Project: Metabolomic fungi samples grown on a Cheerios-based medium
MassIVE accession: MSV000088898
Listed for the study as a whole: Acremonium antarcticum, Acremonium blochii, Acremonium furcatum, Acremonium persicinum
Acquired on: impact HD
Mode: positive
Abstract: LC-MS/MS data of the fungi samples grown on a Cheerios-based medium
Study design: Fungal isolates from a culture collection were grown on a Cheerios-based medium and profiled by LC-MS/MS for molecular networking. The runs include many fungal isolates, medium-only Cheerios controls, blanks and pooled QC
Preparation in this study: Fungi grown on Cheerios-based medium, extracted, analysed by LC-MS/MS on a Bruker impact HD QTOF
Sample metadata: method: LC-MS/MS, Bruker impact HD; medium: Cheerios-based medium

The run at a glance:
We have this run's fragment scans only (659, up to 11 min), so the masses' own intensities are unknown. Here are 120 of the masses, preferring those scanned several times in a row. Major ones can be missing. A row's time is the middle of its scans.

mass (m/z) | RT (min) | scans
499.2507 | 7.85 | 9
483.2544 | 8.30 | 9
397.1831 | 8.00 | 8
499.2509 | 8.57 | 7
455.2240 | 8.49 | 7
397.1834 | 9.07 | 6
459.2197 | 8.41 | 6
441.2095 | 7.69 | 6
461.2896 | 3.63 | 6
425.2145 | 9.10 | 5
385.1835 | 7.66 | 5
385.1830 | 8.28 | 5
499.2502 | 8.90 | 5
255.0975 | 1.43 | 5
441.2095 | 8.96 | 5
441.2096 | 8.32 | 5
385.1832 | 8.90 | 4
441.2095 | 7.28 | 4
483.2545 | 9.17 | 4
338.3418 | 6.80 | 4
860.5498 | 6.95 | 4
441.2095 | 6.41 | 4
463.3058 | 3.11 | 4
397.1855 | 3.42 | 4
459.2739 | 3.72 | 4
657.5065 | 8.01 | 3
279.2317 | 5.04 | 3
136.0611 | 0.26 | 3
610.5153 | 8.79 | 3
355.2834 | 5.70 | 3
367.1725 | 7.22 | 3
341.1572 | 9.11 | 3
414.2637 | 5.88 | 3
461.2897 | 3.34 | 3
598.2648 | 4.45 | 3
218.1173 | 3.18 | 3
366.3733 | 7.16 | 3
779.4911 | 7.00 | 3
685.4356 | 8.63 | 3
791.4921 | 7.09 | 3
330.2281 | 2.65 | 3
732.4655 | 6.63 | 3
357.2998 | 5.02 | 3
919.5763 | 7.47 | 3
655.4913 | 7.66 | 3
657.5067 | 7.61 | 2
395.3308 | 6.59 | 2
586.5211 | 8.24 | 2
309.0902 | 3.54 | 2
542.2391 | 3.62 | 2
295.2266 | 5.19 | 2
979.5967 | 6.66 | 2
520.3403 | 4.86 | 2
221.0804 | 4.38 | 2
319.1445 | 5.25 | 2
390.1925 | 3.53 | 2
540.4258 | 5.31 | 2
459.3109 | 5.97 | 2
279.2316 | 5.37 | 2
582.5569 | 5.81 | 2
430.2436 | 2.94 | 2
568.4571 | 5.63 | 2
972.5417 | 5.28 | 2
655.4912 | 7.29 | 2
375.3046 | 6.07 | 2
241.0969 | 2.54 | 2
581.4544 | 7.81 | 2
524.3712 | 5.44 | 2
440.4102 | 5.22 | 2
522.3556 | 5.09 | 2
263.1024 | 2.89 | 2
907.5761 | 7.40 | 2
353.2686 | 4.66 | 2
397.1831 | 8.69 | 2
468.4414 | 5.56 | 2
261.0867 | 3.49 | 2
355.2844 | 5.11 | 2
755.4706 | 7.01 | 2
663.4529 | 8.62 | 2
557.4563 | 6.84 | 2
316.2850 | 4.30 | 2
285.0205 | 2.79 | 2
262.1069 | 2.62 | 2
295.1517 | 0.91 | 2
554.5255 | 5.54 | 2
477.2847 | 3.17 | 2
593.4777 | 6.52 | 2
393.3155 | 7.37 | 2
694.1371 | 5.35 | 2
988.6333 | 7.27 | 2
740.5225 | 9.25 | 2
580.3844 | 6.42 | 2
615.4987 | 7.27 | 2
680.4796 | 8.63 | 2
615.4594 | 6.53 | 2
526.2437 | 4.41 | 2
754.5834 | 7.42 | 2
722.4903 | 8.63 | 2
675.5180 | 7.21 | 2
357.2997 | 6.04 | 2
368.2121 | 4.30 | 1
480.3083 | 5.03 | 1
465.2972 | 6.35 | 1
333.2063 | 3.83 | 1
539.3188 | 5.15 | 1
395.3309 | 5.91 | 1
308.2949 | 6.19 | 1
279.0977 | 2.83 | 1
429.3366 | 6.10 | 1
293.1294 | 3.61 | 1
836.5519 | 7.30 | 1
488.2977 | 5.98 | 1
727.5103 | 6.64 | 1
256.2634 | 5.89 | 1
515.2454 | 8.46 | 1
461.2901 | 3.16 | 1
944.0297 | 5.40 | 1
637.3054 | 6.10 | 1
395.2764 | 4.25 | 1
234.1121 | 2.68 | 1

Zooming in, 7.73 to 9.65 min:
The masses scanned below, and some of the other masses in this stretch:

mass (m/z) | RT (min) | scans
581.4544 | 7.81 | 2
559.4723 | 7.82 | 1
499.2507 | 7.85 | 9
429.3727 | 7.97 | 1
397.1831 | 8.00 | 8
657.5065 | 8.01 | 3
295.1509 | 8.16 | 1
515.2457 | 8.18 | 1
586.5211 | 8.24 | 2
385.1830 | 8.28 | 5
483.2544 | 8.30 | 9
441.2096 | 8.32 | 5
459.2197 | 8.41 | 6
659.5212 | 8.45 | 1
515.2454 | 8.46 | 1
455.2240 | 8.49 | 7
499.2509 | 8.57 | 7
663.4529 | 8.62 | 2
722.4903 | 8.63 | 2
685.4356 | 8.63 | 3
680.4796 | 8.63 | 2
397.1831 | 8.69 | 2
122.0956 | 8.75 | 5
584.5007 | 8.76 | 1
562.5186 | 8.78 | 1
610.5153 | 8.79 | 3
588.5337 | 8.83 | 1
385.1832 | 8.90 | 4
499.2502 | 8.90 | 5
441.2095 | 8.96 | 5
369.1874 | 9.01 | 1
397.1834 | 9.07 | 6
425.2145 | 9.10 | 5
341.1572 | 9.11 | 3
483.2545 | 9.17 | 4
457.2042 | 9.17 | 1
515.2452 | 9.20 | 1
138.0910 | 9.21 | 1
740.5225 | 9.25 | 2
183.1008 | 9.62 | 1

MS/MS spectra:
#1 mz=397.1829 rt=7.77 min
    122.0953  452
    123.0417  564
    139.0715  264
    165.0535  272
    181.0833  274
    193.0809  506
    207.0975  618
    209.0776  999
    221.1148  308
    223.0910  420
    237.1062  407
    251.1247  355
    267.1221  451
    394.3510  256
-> Ion formula C18H30NaO8+; adduct and structure open. This scan alone may not settle the call.

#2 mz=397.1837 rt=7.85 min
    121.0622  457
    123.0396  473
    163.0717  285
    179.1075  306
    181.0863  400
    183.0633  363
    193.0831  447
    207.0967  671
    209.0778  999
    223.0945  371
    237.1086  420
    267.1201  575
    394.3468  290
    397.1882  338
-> Tentative composition C20H29O8+. This scan alone may not settle the call. Some main peaks are unassigned, so the spectrum may be mixed.

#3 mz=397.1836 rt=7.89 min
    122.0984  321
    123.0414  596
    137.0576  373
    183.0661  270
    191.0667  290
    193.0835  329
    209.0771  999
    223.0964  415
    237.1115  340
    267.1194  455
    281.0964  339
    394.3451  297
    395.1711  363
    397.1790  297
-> Tentative composition C20H29O8+. This scan alone may not settle the call. Some main peaks are unassigned, so the spectrum may be mixed.

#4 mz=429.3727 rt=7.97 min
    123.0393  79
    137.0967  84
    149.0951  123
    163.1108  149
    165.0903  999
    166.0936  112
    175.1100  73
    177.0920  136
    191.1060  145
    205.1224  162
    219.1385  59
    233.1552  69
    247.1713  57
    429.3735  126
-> Ranked ion formulas (unconfirmed): C29H49O2+ 0.88. If C29H49O2+: peaks explained: 205.1224 C13H17O2+, 191.1060 C12H15O2+, 175.1100 C12H15O+, 165.0903 C10H13O2+, 163.1108 C11H15O+, 149.0951 C10H13O+.

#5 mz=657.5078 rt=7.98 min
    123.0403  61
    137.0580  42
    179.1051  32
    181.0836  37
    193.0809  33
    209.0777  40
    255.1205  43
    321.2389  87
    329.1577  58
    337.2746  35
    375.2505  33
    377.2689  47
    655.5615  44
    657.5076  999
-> Tentative composition C39H70NaO6+.

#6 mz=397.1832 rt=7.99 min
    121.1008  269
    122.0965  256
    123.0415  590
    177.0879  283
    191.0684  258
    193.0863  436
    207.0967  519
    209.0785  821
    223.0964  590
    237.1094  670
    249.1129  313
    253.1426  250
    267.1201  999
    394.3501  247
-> Likely formula C18H30O8 ([M+Na]+, ion C18H30NaO8+). This scan alone may not settle the call.
Peak assignments:
m/z 121.1008 C9H13+
m/z 177.0879 C9H14NaO2+
m/z 209.0785 C9H14NaO4+
m/z 223.0964 C12H15O4+
m/z 237.1094 C11H18NaO4+
m/z 253.1426 C14H21O4+
m/z 267.1201 C12H20NaO5+

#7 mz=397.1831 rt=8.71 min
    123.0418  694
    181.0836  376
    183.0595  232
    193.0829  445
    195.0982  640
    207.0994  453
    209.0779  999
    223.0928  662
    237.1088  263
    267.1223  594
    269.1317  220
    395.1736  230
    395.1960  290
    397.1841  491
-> Tentative composition C18H30NaO8+.
Peak assignments:
m/z 181.0836 C8H14NaO3+
m/z 193.0829 C9H14NaO3+
m/z 195.0982 C9H16NaO3+
m/z 209.0779 C9H14NaO4+
m/z 223.0928 C10H16NaO4+
m/z 237.1088 C11H18NaO4+
m/z 267.1223 C14H19O5+
m/z 397.1841 C18H30NaO8+ precursor
Possible structures for C18H30O8 [M+Na]+ (probability):
tetraethyl hexane-1,1,6,6-tetracarboxylate, CCOC(=O)C(CCCCC(C(=O)OCC)C(=O)OCC)C(=O)OCC, p=14%
something else, p=86%

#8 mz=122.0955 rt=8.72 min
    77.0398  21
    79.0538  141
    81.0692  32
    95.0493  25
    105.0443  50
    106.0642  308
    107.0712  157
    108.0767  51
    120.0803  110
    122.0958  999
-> Likely formula C8H11N ([M+H]+, ion C8H12N+).
Peak assignments:
m/z 79.0538 C6H7+ (C2H5N lost)
m/z 81.0692 C6H9+ (C2H3N lost)
m/z 106.0642 C7H8N+ (CH4 lost)
m/z 122.0958 C8H12N+ precursor
Possible structures for C8H11N [M+H]+ (probability):
2,4,6-Trimethylpyridine, Cc1cc(C)nc(C)c1, p=21%
3,5-Xylidine, Cc1cc(C)cc(N)c1, p=4%
2,3-Xylidine, Cc1cccc(N)c1C, p=3%
2,4-Dimethylaniline, Cc1ccc(N)c(C)c1, p=3%
something else, p=69%

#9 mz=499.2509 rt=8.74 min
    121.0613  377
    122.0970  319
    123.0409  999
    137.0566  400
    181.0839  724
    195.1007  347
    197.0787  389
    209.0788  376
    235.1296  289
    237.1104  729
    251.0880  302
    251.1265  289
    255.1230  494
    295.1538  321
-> Not annotated.

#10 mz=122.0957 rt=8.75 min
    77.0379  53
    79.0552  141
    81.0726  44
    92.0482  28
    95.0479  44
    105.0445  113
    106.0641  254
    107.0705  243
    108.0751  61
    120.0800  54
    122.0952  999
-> Precursor loses C2H7N to 77.0379. Low-mass fragments fit 120.0800 C8H10N+, 107.0705 C4H11O3+, 106.0641 C7H8N+, 77.0379 C6H5+. Often a marker: 120.0800 (phenylalanine immonium); isomers are possible.

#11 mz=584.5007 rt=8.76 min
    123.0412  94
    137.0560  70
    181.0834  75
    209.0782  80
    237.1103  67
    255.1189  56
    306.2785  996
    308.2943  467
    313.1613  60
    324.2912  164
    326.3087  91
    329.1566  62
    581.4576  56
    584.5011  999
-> Ion formula C36H67NNaO3+; adduct and structure open. This ion alone may not settle the call.
Peak assignments:
m/z 137.0560 C6H10NaO2+
m/z 181.0834 C8H14NaO3+
m/z 306.2785 C20H36NO+
m/z 308.2943 C20H38NO+
m/z 584.5011 C36H67NNaO3+ precursor

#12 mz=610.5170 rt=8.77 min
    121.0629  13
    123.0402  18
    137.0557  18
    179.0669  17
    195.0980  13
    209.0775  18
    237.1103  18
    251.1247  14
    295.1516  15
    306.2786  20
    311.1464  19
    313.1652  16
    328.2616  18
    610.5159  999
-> Ion formula C38H69NNaO3+; adduct and structure open. This ion alone may not settle the call.

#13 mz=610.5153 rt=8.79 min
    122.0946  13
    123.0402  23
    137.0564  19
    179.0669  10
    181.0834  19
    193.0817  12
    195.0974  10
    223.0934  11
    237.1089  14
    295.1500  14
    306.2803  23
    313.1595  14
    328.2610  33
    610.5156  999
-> Tentative composition C38H69NNaO3+. This ion alone may not settle the call.

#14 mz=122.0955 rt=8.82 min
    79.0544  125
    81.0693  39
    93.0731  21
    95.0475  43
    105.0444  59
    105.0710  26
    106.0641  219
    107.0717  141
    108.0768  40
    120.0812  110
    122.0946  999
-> Low-mass fragments fit 106.0641 C7H8N+, 81.0693 C6H9+, 79.0544 C6H7+.

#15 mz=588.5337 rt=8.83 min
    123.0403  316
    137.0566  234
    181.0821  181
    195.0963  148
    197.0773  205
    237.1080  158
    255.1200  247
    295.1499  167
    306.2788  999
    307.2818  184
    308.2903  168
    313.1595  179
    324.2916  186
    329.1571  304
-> Tentative composition C38H70NO3+. Some main peaks are unassigned, so the spectrum may be mixed.

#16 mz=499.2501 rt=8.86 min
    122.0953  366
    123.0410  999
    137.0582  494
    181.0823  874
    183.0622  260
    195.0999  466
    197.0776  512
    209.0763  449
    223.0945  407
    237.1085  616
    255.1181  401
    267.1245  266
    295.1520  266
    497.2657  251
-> Low-mass fragments fit 122.0953 C8H12N+.

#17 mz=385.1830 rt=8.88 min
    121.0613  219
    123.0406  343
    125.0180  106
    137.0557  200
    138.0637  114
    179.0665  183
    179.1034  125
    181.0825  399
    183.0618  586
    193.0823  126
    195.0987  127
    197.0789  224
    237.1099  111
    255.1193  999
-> Tentative composition C17H30NaO8+.
Peak assignments:
m/z 121.0613 C6H10NaO+
m/z 137.0557 C6H10NaO2+
m/z 179.0665 C8H12NaO3+
m/z 179.1034 C9H16NaO2+
m/z 181.0825 C8H14NaO3+
m/z 183.0618 C7H12NaO4+
m/z 193.0823 C9H14NaO3+
m/z 195.0987 C9H16NaO3+
m/z 255.1193 C11H20NaO5+

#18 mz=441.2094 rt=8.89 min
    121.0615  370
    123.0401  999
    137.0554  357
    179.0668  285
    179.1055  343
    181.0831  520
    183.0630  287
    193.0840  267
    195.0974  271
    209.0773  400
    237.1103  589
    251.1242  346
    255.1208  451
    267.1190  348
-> Likely formula C20H34O9 ([M+Na]+, ion C20H34NaO9+). This scan alone may not settle the call.
Peak assignments:
m/z 121.0615 C6H10NaO+
m/z 179.0668 C8H12NaO3+
m/z 179.1055 C11H15O2+
m/z 181.0831 C8H14NaO3+
m/z 195.0974 C9H16NaO3+
m/z 209.0773 C9H14NaO4+
m/z 237.1103 C13H17O4+
m/z 251.1242 C12H20NaO4+
m/z 255.1208 C13H19O5+
m/z 267.1190 C12H20NaO5+

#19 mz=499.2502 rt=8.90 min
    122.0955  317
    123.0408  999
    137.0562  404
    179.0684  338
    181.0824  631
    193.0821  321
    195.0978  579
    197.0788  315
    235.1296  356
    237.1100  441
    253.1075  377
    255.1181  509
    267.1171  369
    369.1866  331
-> Low-mass fragments fit 122.0955 C8H12N+.

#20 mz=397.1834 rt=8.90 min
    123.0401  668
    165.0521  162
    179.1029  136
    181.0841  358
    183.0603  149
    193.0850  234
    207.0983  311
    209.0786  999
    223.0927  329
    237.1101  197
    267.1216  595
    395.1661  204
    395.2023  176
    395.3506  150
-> Ion formula C18H30NaO8+; adduct and structure open. This scan alone may not settle the call.

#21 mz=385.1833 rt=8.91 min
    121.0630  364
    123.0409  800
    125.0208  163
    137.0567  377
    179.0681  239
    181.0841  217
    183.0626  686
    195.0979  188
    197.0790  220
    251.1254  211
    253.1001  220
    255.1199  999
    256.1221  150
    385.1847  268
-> Tentative composition C17H30NaO8+.
Peak assignments:
m/z 125.0208 C4H6NaO3+
m/z 137.0567 C6H10NaO2+
m/z 179.0681 C8H12NaO3+
m/z 183.0626 C7H12NaO4+
m/z 195.0979 C9H16NaO3+
m/z 251.1254 C12H20NaO4+
m/z 255.1199 C11H20NaO5+
m/z 385.1847 C17H30NaO8+ precursor

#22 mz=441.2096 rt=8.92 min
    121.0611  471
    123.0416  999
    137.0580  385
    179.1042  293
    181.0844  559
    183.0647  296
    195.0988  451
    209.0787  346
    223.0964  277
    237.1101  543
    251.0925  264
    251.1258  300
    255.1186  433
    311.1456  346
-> Likely formula C20H34O9 ([M+Na]+, ion C20H34NaO9+). This scan alone may not settle the call.
Peak assignments:
m/z 121.0611 C6H10NaO+
m/z 179.1042 C9H16NaO2+
m/z 181.0844 C10H13O3+
m/z 183.0647 C9H11O4+
m/z 195.0988 C9H16NaO3+
m/z 223.0964 C12H15O4+
m/z 237.1101 C13H17O4+
m/z 251.1258 C14H19O4+
m/z 255.1186 C11H20NaO5+
m/z 311.1456 C14H24NaO6+

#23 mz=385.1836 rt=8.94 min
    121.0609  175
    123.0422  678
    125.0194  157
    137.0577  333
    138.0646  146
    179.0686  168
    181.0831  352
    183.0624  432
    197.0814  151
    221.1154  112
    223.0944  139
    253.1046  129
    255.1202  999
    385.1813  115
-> Tentative composition C17H30NaO8+. This ion alone may not settle the call.
Peak assignments:
m/z 121.0609 C6H10NaO+
m/z 137.0577 C6H10NaO2+
m/z 179.0686 C10H11O3+
m/z 181.0831 C8H14NaO3+
m/z 183.0624 C7H12NaO4+
m/z 253.1046 C11H18NaO5+
m/z 255.1202 C11H20NaO5+
m/z 385.1813 C17H30NaO8+ precursor

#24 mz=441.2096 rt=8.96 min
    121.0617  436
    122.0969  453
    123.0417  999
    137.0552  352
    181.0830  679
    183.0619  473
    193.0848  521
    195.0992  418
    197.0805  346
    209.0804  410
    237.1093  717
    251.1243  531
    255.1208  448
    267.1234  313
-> Likely formula C20H34O9 ([M+Na]+, ion C20H34NaO9+). This scan alone may not settle the call.
Peak assignments:
m/z 121.0617 C6H10NaO+
m/z 181.0830 C8H14NaO3+
m/z 183.0619 C7H12NaO4+
m/z 193.0848 C11H13O3+
m/z 195.0992 C9H16NaO3+
m/z 197.0805 C10H13O4+
m/z 209.0804 C11H13O4+
m/z 237.1093 C11H18NaO4+
m/z 251.1243 C12H20NaO4+
m/z 255.1208 C13H19O5+

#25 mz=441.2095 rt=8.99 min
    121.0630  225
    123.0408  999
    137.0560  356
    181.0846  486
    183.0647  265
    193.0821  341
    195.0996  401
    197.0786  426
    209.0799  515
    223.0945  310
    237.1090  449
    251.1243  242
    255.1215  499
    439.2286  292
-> Likely formula C20H34O9 ([M+Na]+, ion C20H34NaO9+). This scan alone may not settle the call.
Peak assignments:
m/z 137.0560 C6H10NaO2+
m/z 181.0846 C10H13O3+
m/z 183.0647 C9H11O4+
m/z 193.0821 C9H14NaO3+
m/z 197.0786 C8H14NaO4+
m/z 209.0799 C11H13O4+
m/z 237.1090 C11H18NaO4+
m/z 251.1243 C12H20NaO4+
m/z 255.1215 C13H19O5+

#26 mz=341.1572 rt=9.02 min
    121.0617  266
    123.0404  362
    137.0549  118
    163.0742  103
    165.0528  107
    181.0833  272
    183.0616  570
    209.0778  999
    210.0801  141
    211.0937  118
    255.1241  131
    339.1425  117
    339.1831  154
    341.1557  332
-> Tentative composition C15H26NaO7+. The call may need more than this one scan.
Peak assignments:
m/z 121.0617 C6H10NaO+
m/z 163.0742 C10H11O2+
m/z 181.0833 C8H14NaO3+
m/z 183.0616 C7H12NaO4+
m/z 209.0778 C9H14NaO4+
m/z 211.0937 C9H16NaO4+
m/z 341.1557 C15H26NaO7+ precursor

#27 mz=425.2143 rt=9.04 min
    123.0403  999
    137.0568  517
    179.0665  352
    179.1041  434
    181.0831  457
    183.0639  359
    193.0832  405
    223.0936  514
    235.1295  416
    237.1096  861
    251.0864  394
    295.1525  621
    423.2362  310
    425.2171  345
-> Likely formula C20H34O8 ([M+Na]+, ion C20H34NaO8+).
Peak assignments:
m/z 137.0568 C6H10NaO2+
m/z 179.0665 C8H12NaO3+
m/z 179.1041 C9H16NaO2+
m/z 181.0831 C8H14NaO3+
m/z 183.0639 C9H11O4+
m/z 193.0832 C9H14NaO3+
m/z 223.0936 C10H16NaO4+
m/z 235.1295 C12H20NaO3+
m/z 237.1096 C11H18NaO4+
m/z 295.1525 C16H23O5+
m/z 425.2171 C20H34NaO8+ precursor

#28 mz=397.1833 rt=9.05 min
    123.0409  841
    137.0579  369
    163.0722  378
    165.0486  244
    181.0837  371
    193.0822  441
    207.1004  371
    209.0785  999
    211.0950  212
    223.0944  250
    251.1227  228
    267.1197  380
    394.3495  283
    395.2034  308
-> Tentative composition C20H29O8+. This scan alone may not settle the call. Some main peaks are unassigned, so the spectrum may be mixed.

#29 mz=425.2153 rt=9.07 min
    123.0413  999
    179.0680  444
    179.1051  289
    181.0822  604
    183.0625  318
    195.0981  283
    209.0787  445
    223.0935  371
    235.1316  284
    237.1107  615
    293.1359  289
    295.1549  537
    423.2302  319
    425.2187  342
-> Likely formula C20H34O8 ([M+Na]+, ion C20H34NaO8+).
Peak assignments:
m/z 179.0680 C8H12NaO3+
m/z 179.1051 C11H15O2+
m/z 181.0822 C8H14NaO3+
m/z 183.0625 C7H12NaO4+
m/z 195.0981 C9H16NaO3+
m/z 223.0935 C10H16NaO4+
m/z 235.1316 C14H19O3+
m/z 237.1107 C13H17O4+
m/z 293.1359 C14H22NaO5+

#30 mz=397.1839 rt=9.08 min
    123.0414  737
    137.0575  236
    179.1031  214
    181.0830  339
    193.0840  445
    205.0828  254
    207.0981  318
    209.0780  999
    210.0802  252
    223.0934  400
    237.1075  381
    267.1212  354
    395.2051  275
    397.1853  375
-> Tentative composition C20H29O8+. This scan alone may not settle the call. Some main peaks are unassigned, so the spectrum may be mixed.

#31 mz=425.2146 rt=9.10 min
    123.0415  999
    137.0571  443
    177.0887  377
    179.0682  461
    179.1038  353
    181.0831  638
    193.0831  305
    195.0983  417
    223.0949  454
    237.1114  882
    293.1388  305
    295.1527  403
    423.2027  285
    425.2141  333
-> Likely formula C20H34O8 ([M+Na]+, ion C20H34NaO8+).
Peak assignments:
m/z 137.0571 C6H10NaO2+
m/z 177.0887 C9H14NaO2+
m/z 179.1038 C9H16NaO2+
m/z 181.0831 C8H14NaO3+
m/z 193.0831 C9H14NaO3+
m/z 195.0983 C9H16NaO3+
m/z 223.0949 C12H15O4+
m/z 237.1114 C13H17O4+
m/z 295.1527 C16H23O5+
m/z 425.2141 C20H34NaO8+ precursor

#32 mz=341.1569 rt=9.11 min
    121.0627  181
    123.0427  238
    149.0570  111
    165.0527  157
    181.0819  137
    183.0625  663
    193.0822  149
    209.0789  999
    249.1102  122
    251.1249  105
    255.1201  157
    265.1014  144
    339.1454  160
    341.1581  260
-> Tentative composition C15H26NaO7+. The call may need more than this one scan.
Peak assignments:
m/z 121.0627 C6H10NaO+
m/z 149.0570 C7H10NaO2+
m/z 181.0819 C8H14NaO3+
m/z 183.0625 C7H12NaO4+
m/z 193.0822 C9H14NaO3+
m/z 249.1102 C14H17O4+
m/z 251.1249 C12H20NaO4+ (C3H6O3 lost)
m/z 255.1201 C11H20NaO5+ (C4H6O2 lost)
m/z 341.1581 C15H26NaO7+ precursor

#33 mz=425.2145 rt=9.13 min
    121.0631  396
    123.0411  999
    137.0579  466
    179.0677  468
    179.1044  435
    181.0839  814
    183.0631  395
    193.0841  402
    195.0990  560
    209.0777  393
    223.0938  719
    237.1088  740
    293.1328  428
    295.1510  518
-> Likely formula C20H34O8 ([M+Na]+, ion C20H34NaO8+). This scan alone may not settle the call.
Peak assignments:
m/z 179.0677 C8H12NaO3+
m/z 179.1044 C9H16NaO2+
m/z 193.0841 C11H13O3+
m/z 195.0990 C9H16NaO3+
m/z 209.0777 C9H14NaO4+
m/z 223.0938 C10H16NaO4+
m/z 237.1088 C11H18NaO4+
m/z 295.1510 C14H24NaO5+

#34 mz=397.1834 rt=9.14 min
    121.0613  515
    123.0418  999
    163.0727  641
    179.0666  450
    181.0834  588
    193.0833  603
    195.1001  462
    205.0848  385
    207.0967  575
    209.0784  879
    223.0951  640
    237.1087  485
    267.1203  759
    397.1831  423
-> Tentative composition C20H29O8+. This scan alone may not settle the call. Some main peaks are unassigned, so the spectrum may be mixed.

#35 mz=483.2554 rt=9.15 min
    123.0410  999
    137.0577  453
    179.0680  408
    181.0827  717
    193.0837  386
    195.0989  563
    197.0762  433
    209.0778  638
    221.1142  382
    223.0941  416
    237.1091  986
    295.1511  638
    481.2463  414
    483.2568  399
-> No annotation.

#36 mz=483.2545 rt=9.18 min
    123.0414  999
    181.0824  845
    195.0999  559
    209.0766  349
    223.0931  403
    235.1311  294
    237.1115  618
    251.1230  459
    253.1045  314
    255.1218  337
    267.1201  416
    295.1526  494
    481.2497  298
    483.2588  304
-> No annotation.

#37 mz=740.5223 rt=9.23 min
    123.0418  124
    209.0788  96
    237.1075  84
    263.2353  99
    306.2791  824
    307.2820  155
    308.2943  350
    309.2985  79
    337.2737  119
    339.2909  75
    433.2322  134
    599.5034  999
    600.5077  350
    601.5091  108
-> Lipid: PE 36:4 (C41H74NO8P, [M+H]+).
Peak assignments:
m/z 263.2353 C18H31O+
m/z 306.2791 C20H36NO+
m/z 308.2943 C20H38NO+
m/z 337.2737 C21H37O3+
m/z 433.2322 C21H38O7P+
m/z 599.5034 C39H67O4+

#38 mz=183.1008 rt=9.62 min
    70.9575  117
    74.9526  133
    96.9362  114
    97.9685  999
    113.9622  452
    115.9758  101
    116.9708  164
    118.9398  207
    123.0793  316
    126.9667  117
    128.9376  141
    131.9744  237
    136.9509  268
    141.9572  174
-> Unassigned.

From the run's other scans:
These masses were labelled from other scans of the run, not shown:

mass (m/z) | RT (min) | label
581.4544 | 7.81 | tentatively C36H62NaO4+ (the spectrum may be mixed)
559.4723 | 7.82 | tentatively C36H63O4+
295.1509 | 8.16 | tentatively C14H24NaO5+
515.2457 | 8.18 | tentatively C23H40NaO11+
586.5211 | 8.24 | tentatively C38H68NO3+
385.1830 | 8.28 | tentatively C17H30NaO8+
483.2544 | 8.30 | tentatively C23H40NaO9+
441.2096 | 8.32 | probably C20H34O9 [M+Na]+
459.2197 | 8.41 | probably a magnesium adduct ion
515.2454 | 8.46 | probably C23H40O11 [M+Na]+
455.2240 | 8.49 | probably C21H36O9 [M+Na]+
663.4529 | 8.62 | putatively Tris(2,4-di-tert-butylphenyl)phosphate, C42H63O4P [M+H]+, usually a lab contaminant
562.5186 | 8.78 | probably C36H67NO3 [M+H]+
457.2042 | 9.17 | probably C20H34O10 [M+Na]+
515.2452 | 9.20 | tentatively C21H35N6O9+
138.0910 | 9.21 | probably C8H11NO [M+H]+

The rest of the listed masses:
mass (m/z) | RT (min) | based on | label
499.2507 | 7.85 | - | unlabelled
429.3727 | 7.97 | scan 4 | unlabelled
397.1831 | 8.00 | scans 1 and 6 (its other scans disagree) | probably C18H30O8 [M+Na]+
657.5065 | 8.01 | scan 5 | tentatively C39H70NaO6+
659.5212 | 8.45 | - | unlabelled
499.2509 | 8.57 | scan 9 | unlabelled
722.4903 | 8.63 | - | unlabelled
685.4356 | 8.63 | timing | probably [M+Na]+ of the molecule that gives 663.4529 (putatively Tris(2,4-di-tert-butylphenyl)phosphate), usually a lab contaminant
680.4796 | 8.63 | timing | probably [M+NH4]+ of the molecule that gives 663.4529 (putatively Tris(2,4-di-tert-butylphenyl)phosphate), usually a lab contaminant
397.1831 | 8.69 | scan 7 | tentatively C18H30NaO8+
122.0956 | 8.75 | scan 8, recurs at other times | probably C8H11N [M+H]+ (perhaps background, or a peak's tail)
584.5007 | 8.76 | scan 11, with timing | probably [M+Na]+ of the molecule that gives 562.5186 (C36H67NO3)
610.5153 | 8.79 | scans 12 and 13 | probably C38H69NNaO3+
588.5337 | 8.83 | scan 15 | tentatively C38H70NO3+ (the spectrum may be mixed)
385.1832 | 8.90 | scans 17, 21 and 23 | tentatively C17H30NaO8+
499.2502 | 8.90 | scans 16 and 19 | unlabelled
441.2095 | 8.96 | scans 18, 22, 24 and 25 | probably C20H34O9 [M+Na]+
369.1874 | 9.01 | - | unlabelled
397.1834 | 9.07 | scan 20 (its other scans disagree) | probably C18H30NaO8+
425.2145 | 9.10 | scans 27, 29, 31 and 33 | probably C20H34O8 [M+Na]+
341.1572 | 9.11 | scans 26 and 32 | tentatively C15H26NaO7+
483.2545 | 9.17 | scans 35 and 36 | unlabelled
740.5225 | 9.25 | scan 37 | PE 36:4, C41H74NO8P [M+H]+
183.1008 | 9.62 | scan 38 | unlabelled

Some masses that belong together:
- At 8.62 min, 3 masses probably come from one molecule, putatively Tris(2,4-di-tert-butylphenyl)phosphate (C42H63O4P), usually a lab contaminant: 663.4529 [M+H]+, 685.4356 [M+Na]+ and 680.4796 [M+NH4]+.
- At 8.78 min, 2 masses probably come from one molecule, C36H67NO3: 562.5186 [M+H]+ and 584.5007 [M+Na]+.